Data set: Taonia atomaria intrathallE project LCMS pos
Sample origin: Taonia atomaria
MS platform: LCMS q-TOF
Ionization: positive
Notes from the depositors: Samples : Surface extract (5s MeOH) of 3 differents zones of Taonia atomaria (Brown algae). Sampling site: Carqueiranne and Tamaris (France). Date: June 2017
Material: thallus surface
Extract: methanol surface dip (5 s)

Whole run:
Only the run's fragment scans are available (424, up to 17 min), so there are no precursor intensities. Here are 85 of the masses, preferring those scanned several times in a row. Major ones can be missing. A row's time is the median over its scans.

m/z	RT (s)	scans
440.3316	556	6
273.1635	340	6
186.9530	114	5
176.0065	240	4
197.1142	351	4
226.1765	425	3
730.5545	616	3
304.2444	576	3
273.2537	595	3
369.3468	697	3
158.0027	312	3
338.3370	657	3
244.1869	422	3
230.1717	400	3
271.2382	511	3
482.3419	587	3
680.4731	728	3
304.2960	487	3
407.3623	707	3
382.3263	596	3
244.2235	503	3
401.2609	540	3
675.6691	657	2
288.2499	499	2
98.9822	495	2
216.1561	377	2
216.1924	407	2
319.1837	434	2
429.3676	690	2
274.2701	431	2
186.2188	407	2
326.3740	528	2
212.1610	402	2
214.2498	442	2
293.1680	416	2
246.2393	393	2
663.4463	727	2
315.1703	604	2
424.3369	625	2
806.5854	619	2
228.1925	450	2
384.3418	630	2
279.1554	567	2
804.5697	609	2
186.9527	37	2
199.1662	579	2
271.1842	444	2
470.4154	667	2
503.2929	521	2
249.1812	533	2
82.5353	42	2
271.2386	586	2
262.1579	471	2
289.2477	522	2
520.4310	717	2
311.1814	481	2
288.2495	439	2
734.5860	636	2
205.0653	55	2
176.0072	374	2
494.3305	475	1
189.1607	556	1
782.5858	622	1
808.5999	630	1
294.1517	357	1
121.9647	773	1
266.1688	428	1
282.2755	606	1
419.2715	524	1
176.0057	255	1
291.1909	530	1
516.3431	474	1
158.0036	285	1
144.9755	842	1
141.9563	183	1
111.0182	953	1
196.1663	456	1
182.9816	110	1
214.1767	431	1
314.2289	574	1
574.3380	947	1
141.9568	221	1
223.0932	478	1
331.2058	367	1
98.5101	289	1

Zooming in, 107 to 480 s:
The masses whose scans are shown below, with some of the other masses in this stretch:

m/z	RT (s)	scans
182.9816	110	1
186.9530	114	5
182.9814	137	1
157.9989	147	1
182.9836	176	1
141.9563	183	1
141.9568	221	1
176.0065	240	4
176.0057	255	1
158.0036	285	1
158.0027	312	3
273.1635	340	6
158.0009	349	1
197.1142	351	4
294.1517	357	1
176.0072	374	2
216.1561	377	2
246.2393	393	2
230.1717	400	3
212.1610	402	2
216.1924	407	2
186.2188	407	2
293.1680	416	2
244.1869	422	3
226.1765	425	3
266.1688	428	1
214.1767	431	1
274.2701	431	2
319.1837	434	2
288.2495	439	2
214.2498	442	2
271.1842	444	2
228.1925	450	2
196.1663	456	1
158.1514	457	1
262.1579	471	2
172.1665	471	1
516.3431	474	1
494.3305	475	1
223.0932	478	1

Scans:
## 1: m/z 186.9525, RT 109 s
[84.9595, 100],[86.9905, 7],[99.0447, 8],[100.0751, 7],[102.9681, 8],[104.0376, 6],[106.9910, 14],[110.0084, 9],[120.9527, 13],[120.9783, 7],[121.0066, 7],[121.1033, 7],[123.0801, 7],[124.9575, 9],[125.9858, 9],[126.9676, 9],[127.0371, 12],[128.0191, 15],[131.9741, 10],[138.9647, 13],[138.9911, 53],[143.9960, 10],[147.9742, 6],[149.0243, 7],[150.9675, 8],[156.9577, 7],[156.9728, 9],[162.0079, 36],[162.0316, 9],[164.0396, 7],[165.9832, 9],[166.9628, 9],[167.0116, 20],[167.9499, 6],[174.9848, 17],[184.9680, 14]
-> Likely calcium adduct ion: CaC8H3OS+.

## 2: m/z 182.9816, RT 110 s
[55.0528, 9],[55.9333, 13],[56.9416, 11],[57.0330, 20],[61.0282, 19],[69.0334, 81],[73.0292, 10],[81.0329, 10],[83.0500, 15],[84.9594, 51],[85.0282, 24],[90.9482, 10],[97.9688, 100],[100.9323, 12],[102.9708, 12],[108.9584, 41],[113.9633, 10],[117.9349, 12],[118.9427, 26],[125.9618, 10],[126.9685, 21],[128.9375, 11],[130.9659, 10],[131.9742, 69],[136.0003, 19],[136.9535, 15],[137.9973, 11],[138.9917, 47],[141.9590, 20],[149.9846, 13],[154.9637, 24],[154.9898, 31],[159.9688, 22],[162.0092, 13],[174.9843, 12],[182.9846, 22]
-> Reads as inorganic or metal-containing ion.

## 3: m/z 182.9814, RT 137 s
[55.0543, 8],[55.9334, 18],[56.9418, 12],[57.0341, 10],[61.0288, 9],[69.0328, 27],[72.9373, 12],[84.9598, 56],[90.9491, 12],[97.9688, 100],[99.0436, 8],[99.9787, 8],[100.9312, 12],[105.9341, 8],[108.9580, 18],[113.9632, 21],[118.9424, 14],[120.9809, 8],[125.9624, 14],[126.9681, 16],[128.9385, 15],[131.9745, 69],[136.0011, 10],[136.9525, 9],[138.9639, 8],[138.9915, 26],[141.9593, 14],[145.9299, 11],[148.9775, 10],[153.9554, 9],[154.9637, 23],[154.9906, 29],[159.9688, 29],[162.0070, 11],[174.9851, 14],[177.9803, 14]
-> Reads as inorganic or metal-containing ion.

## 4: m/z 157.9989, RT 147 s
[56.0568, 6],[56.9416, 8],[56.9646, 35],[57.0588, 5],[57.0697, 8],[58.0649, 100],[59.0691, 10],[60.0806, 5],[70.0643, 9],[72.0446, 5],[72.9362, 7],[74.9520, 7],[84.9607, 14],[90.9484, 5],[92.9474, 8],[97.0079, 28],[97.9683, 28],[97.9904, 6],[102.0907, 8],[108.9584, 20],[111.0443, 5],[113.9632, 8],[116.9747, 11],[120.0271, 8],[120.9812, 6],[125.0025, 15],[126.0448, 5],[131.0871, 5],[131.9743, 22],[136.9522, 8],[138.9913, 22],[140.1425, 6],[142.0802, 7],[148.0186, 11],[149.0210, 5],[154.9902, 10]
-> Likely calcium adduct ion: CaC4H5N3Na+.

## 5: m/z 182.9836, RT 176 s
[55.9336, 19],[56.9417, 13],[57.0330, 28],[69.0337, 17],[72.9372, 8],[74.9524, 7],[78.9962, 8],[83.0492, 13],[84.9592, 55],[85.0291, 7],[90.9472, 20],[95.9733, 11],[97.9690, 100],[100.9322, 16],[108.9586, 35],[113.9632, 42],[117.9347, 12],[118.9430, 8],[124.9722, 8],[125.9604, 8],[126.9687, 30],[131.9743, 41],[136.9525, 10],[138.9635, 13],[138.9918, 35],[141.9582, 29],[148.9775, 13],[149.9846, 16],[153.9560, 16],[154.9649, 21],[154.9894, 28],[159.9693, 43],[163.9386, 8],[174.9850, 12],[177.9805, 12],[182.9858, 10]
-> Reads as inorganic or metal-containing ion.

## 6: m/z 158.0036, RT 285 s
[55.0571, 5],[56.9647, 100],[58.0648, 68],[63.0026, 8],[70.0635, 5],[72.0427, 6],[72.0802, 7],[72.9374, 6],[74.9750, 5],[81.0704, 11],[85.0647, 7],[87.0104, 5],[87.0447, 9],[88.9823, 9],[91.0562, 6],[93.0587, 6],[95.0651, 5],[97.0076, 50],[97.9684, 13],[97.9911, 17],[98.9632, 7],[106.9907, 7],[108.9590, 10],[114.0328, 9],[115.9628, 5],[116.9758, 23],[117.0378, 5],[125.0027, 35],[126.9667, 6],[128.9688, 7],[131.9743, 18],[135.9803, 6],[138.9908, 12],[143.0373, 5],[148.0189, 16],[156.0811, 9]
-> Likely calcium adduct ion: CaC8H6O+.

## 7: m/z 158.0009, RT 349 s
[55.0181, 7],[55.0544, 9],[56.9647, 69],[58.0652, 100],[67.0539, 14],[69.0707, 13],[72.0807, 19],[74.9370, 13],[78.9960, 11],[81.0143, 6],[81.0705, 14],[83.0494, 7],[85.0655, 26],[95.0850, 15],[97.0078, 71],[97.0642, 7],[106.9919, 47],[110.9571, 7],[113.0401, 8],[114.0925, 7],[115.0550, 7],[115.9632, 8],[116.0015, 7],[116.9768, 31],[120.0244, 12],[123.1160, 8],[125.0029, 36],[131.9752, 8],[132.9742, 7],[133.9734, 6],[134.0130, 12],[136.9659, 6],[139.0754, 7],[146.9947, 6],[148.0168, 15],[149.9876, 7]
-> Likely calcium adduct ion: CaC6H7ONa+.

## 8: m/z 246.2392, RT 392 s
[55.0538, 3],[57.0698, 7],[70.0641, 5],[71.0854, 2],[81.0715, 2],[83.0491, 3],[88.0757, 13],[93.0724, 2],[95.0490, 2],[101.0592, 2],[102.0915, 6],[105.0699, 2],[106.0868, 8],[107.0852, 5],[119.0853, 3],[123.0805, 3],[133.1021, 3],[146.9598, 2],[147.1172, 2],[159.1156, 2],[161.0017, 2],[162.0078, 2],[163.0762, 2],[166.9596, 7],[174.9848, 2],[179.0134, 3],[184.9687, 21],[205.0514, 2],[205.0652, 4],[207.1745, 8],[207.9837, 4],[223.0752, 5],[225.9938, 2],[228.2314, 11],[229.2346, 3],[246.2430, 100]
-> Likely formula C14H31NO2 ([M+H]+, ion C14H32NO2+).

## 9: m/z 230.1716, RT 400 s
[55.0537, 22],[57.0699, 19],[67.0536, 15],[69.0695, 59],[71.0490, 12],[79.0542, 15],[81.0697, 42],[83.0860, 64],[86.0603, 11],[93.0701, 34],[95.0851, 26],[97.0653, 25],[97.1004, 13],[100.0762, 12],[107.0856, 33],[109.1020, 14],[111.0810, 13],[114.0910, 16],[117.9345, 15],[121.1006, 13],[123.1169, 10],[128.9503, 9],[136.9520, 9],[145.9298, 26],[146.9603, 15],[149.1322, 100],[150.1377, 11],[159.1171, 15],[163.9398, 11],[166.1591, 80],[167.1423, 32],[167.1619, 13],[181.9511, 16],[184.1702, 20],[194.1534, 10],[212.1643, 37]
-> Best ion formula, uncertain: C12H24NO3+.
Annotated peaks:
m/z 212.1643 C12H22NO2+ (loss of H2O)
m/z 194.1534 C12H20NO+ (loss of 2 H2O)
m/z 184.1702 C11H22NO+ (loss of CH2O2)
m/z 167.1423 C11H19O+ (loss of CH5NO2)
m/z 166.1591 C11H20N+ (loss of CH2O2 + H2O)
m/z 159.1171 C12H15+
m/z 149.1322 C11H17+
m/z 123.1169 C9H15+
m/z 121.1006 C9H13+
m/z 114.0910 C6H12NO+
m/z 111.0810 C7H11O+
m/z 109.1020 C8H13+
m/z 107.0856 C8H11+
m/z 100.0762 C5H10NO+
m/z 97.1004 C7H13+
m/z 97.0653 C6H9O+
m/z 95.0851 C7H11+
m/z 93.0701 C7H9+
m/z 86.0603 C4H8NO+
m/z 83.0860 C6H11+
m/z 81.0697 C6H9+
m/z 79.0542 C6H7+
m/z 71.0490 C4H7O+
m/z 69.0695 C5H9+
m/z 67.0536 C5H7+
m/z 57.0699 C4H9+
m/z 55.0537 C4H7+

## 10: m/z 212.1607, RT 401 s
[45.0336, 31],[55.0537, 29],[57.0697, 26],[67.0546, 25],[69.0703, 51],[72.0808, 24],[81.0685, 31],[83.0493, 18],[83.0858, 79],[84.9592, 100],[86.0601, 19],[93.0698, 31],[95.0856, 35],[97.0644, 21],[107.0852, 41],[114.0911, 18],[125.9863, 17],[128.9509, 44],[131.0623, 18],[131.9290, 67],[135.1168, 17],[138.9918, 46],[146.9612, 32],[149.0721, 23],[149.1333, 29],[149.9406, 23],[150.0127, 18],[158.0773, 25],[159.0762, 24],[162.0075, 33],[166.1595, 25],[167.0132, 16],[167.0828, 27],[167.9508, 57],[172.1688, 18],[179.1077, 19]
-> Best ion formula, uncertain: C12H22NO2+. Another ion of the same compound would help confirm this. Much of the strong signal is not assigned to this ion.

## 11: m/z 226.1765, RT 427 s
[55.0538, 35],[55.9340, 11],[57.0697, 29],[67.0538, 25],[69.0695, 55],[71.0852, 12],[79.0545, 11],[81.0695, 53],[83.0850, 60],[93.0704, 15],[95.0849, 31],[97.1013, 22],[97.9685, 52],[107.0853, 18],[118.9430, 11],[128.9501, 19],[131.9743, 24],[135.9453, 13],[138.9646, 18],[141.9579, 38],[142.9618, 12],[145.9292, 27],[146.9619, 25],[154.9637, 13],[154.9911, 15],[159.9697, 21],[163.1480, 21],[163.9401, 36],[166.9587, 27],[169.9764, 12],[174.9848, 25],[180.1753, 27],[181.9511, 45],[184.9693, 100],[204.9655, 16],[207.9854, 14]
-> Best ion formula, uncertain: C13H24NO2+. Another ion of the same compound would help confirm this. Much of the strong signal is not assigned to this ion.

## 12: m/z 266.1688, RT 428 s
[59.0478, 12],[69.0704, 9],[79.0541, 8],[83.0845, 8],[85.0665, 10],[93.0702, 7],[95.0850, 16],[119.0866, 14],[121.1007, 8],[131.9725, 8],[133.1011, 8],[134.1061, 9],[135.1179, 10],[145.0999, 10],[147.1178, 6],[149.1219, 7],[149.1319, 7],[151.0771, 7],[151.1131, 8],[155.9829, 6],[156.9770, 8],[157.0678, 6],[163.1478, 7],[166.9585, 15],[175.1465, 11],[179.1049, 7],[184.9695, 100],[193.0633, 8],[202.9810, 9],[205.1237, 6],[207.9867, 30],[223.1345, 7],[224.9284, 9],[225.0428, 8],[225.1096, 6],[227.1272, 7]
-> Composition C13H25NNaO3+; not identified further. Another ion of the same compound would help confirm this. Much of the strong signal is not assigned to this ion.

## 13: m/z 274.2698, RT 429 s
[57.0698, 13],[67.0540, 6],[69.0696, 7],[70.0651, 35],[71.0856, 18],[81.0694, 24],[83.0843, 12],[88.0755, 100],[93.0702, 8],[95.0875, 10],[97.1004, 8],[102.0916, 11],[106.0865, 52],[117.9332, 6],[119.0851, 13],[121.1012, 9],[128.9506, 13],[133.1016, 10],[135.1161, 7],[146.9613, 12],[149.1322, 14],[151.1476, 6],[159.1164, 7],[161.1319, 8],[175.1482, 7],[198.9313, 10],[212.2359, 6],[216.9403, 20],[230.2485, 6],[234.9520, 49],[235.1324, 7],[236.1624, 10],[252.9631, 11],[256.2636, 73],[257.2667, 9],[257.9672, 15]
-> [M+H]+ of C16H35NO2; a weak lead is Lauryldiethanolamine, CCCCCCCCCCCCN(CCO)CCO or something close to it. A better scan would help confirm this.
Annotated peaks:
m/z 256.2636 C16H34NO+ (loss of H2O)
m/z 230.2485 C14H32NO+ (loss of C2H4O)
m/z 149.1322 C11H17+
m/z 135.1161 C10H15+
m/z 121.1012 C9H13+
m/z 106.0865 C4H12NO2+
m/z 102.0916 C5H12NO+
m/z 97.1004 C7H13+
m/z 93.0702 C7H9+
m/z 88.0755 C4H10NO+
m/z 81.0694 C6H9+
m/z 71.0856 C5H11+
m/z 70.0651 C4H8N+
m/z 69.0696 C5H9+
m/z 67.0540 C5H7+
m/z 57.0698 C4H9+

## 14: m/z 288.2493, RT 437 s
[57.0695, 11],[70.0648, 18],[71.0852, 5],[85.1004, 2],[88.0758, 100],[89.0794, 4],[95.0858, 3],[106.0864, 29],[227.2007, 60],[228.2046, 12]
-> [M+H]+ of C16H33NO3; a weak lead is Lauryl diethanolamide, CCCCCCCCCCCC(=O)N(CCO)CCO or something close to it.
Structure candidates for C16H33NO3 [M+H]+, most likely first:
Lauryl diethanolamide, CCCCCCCCCCCC(=O)N(CCO)CCO 23%
other 77%
Annotated peaks:
m/z 227.2007 C14H27O2+ (loss of C2H7NO)
m/z 106.0864 C4H12NO2+
m/z 88.0758 C4H10NO+
m/z 71.0852 C5H11+
m/z 70.0648 C4H8N+
m/z 57.0695 C4H9+

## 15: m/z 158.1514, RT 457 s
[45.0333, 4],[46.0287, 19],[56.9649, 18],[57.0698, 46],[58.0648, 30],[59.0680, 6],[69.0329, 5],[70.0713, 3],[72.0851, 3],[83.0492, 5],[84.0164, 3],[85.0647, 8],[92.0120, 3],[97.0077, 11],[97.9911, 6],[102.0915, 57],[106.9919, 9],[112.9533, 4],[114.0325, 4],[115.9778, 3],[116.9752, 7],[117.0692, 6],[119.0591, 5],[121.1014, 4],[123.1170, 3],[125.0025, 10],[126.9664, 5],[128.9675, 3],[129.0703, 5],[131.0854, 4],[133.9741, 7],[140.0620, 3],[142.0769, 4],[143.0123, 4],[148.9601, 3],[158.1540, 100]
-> Best ion formula, uncertain: C9H20NO+. A better scan would help confirm this.
Annotated peaks:
m/z 158.1540 C9H20NO+ precursor
m/z 123.1170 C9H15+ (loss of H2O + NH3)
m/z 102.0915 C5H12NO+ (loss of C4H8)
m/z 85.0647 C5H9O+ (loss of C4H11N)
m/z 83.0492 C5H7O+
m/z 69.0329 C4H5O+
m/z 58.0648 C3H8N+
m/z 57.0698 C4H9+
m/z 46.0287 CH4NO+
m/z 45.0333 C2H5O+

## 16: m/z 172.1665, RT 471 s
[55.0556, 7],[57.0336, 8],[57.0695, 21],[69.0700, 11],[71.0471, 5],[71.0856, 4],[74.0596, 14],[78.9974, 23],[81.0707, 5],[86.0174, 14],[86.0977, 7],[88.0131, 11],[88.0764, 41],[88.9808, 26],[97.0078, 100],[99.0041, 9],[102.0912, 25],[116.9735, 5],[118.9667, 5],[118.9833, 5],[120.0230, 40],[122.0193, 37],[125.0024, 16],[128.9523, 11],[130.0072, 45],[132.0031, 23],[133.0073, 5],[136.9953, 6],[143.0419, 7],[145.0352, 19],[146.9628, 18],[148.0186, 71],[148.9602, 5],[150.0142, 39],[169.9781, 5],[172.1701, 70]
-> Likely formula C10H21NO ([M+H]+, ion C10H22NO+). Much of the strong signal is not assigned to this ion.

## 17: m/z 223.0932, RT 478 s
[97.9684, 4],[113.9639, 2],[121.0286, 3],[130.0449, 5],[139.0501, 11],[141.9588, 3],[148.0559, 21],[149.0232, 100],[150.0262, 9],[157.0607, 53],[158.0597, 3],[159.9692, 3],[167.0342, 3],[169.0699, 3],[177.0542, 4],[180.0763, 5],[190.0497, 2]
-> Tentatively Diethyl phthalate, CCOC(=O)c1ccccc1C(=O)OCC (C12H14O4, [M+H]+).
Structure candidates for C12H14O4 [M+H]+, most likely first:
Diethyl phthalate, CCOC(=O)c1ccccc1C(=O)OCC 65%
3,3-diethoxy-2-benzofuran-1-one, CCOC1(OCC)OC(=O)c2ccccc21 4%
2,2-diethoxy-1-benzofuran-3-one, CCOC1(OCC)Oc2ccccc2C1=O 4%
other 27%
Annotated peaks:
m/z 149.0232 C8H5O3+ (loss of C4H10O)

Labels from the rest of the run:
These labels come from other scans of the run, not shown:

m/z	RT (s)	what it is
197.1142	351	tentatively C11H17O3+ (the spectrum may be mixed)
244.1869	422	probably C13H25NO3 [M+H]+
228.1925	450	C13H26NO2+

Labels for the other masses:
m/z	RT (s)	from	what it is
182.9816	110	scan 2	probably an inorganic or metal-containing ion
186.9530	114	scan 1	probably a calcium adduct ion
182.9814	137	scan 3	probably an inorganic or metal-containing ion
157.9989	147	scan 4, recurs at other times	probably a calcium adduct ion (perhaps background, or a peak's tail)
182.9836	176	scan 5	probably an inorganic or metal-containing ion
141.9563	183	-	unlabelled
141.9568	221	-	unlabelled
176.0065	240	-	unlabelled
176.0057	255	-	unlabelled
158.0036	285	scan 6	probably a calcium adduct ion
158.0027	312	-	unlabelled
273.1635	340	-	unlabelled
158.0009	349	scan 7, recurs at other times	probably a calcium adduct ion (perhaps background, or a peak's tail)
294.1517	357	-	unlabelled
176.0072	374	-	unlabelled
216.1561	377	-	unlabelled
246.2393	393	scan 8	probably C14H31NO2 [M+H]+
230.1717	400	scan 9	tentatively C12H24NO3+
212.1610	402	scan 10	tentatively C12H22NO2+ (the spectrum may be mixed)
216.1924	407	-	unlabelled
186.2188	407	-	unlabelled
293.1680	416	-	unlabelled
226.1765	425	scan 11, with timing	probably [M+H-H2O]+ of the molecule that gives 244.1869 (C13H25NO3)
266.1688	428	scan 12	probably C13H25NNaO3+ (the spectrum may be mixed)
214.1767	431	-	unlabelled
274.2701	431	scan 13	tentatively Lauryldiethanolamine or an isomer, C16H35NO2 [M+H]+, usually a lab contaminant
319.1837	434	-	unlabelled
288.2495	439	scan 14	tentatively Lauryl diethanolamide or an isomer, C16H33NO3 [M+H]+, usually a lab contaminant
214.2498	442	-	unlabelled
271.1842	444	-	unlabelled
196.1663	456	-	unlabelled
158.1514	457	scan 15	tentatively C9H20NO+
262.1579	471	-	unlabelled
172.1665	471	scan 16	probably C10H21NO [M+H]+ (the spectrum may be mixed)
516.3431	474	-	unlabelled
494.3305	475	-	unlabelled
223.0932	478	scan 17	tentatively Diethyl phthalate, C12H14O4 [M+H]+, usually a lab contaminant

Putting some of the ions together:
- At 422 s, 2 masses probably come from one molecule, C13H25NO3: 244.1869 [M+H]+ and 226.1765 [M+H-H2O]+.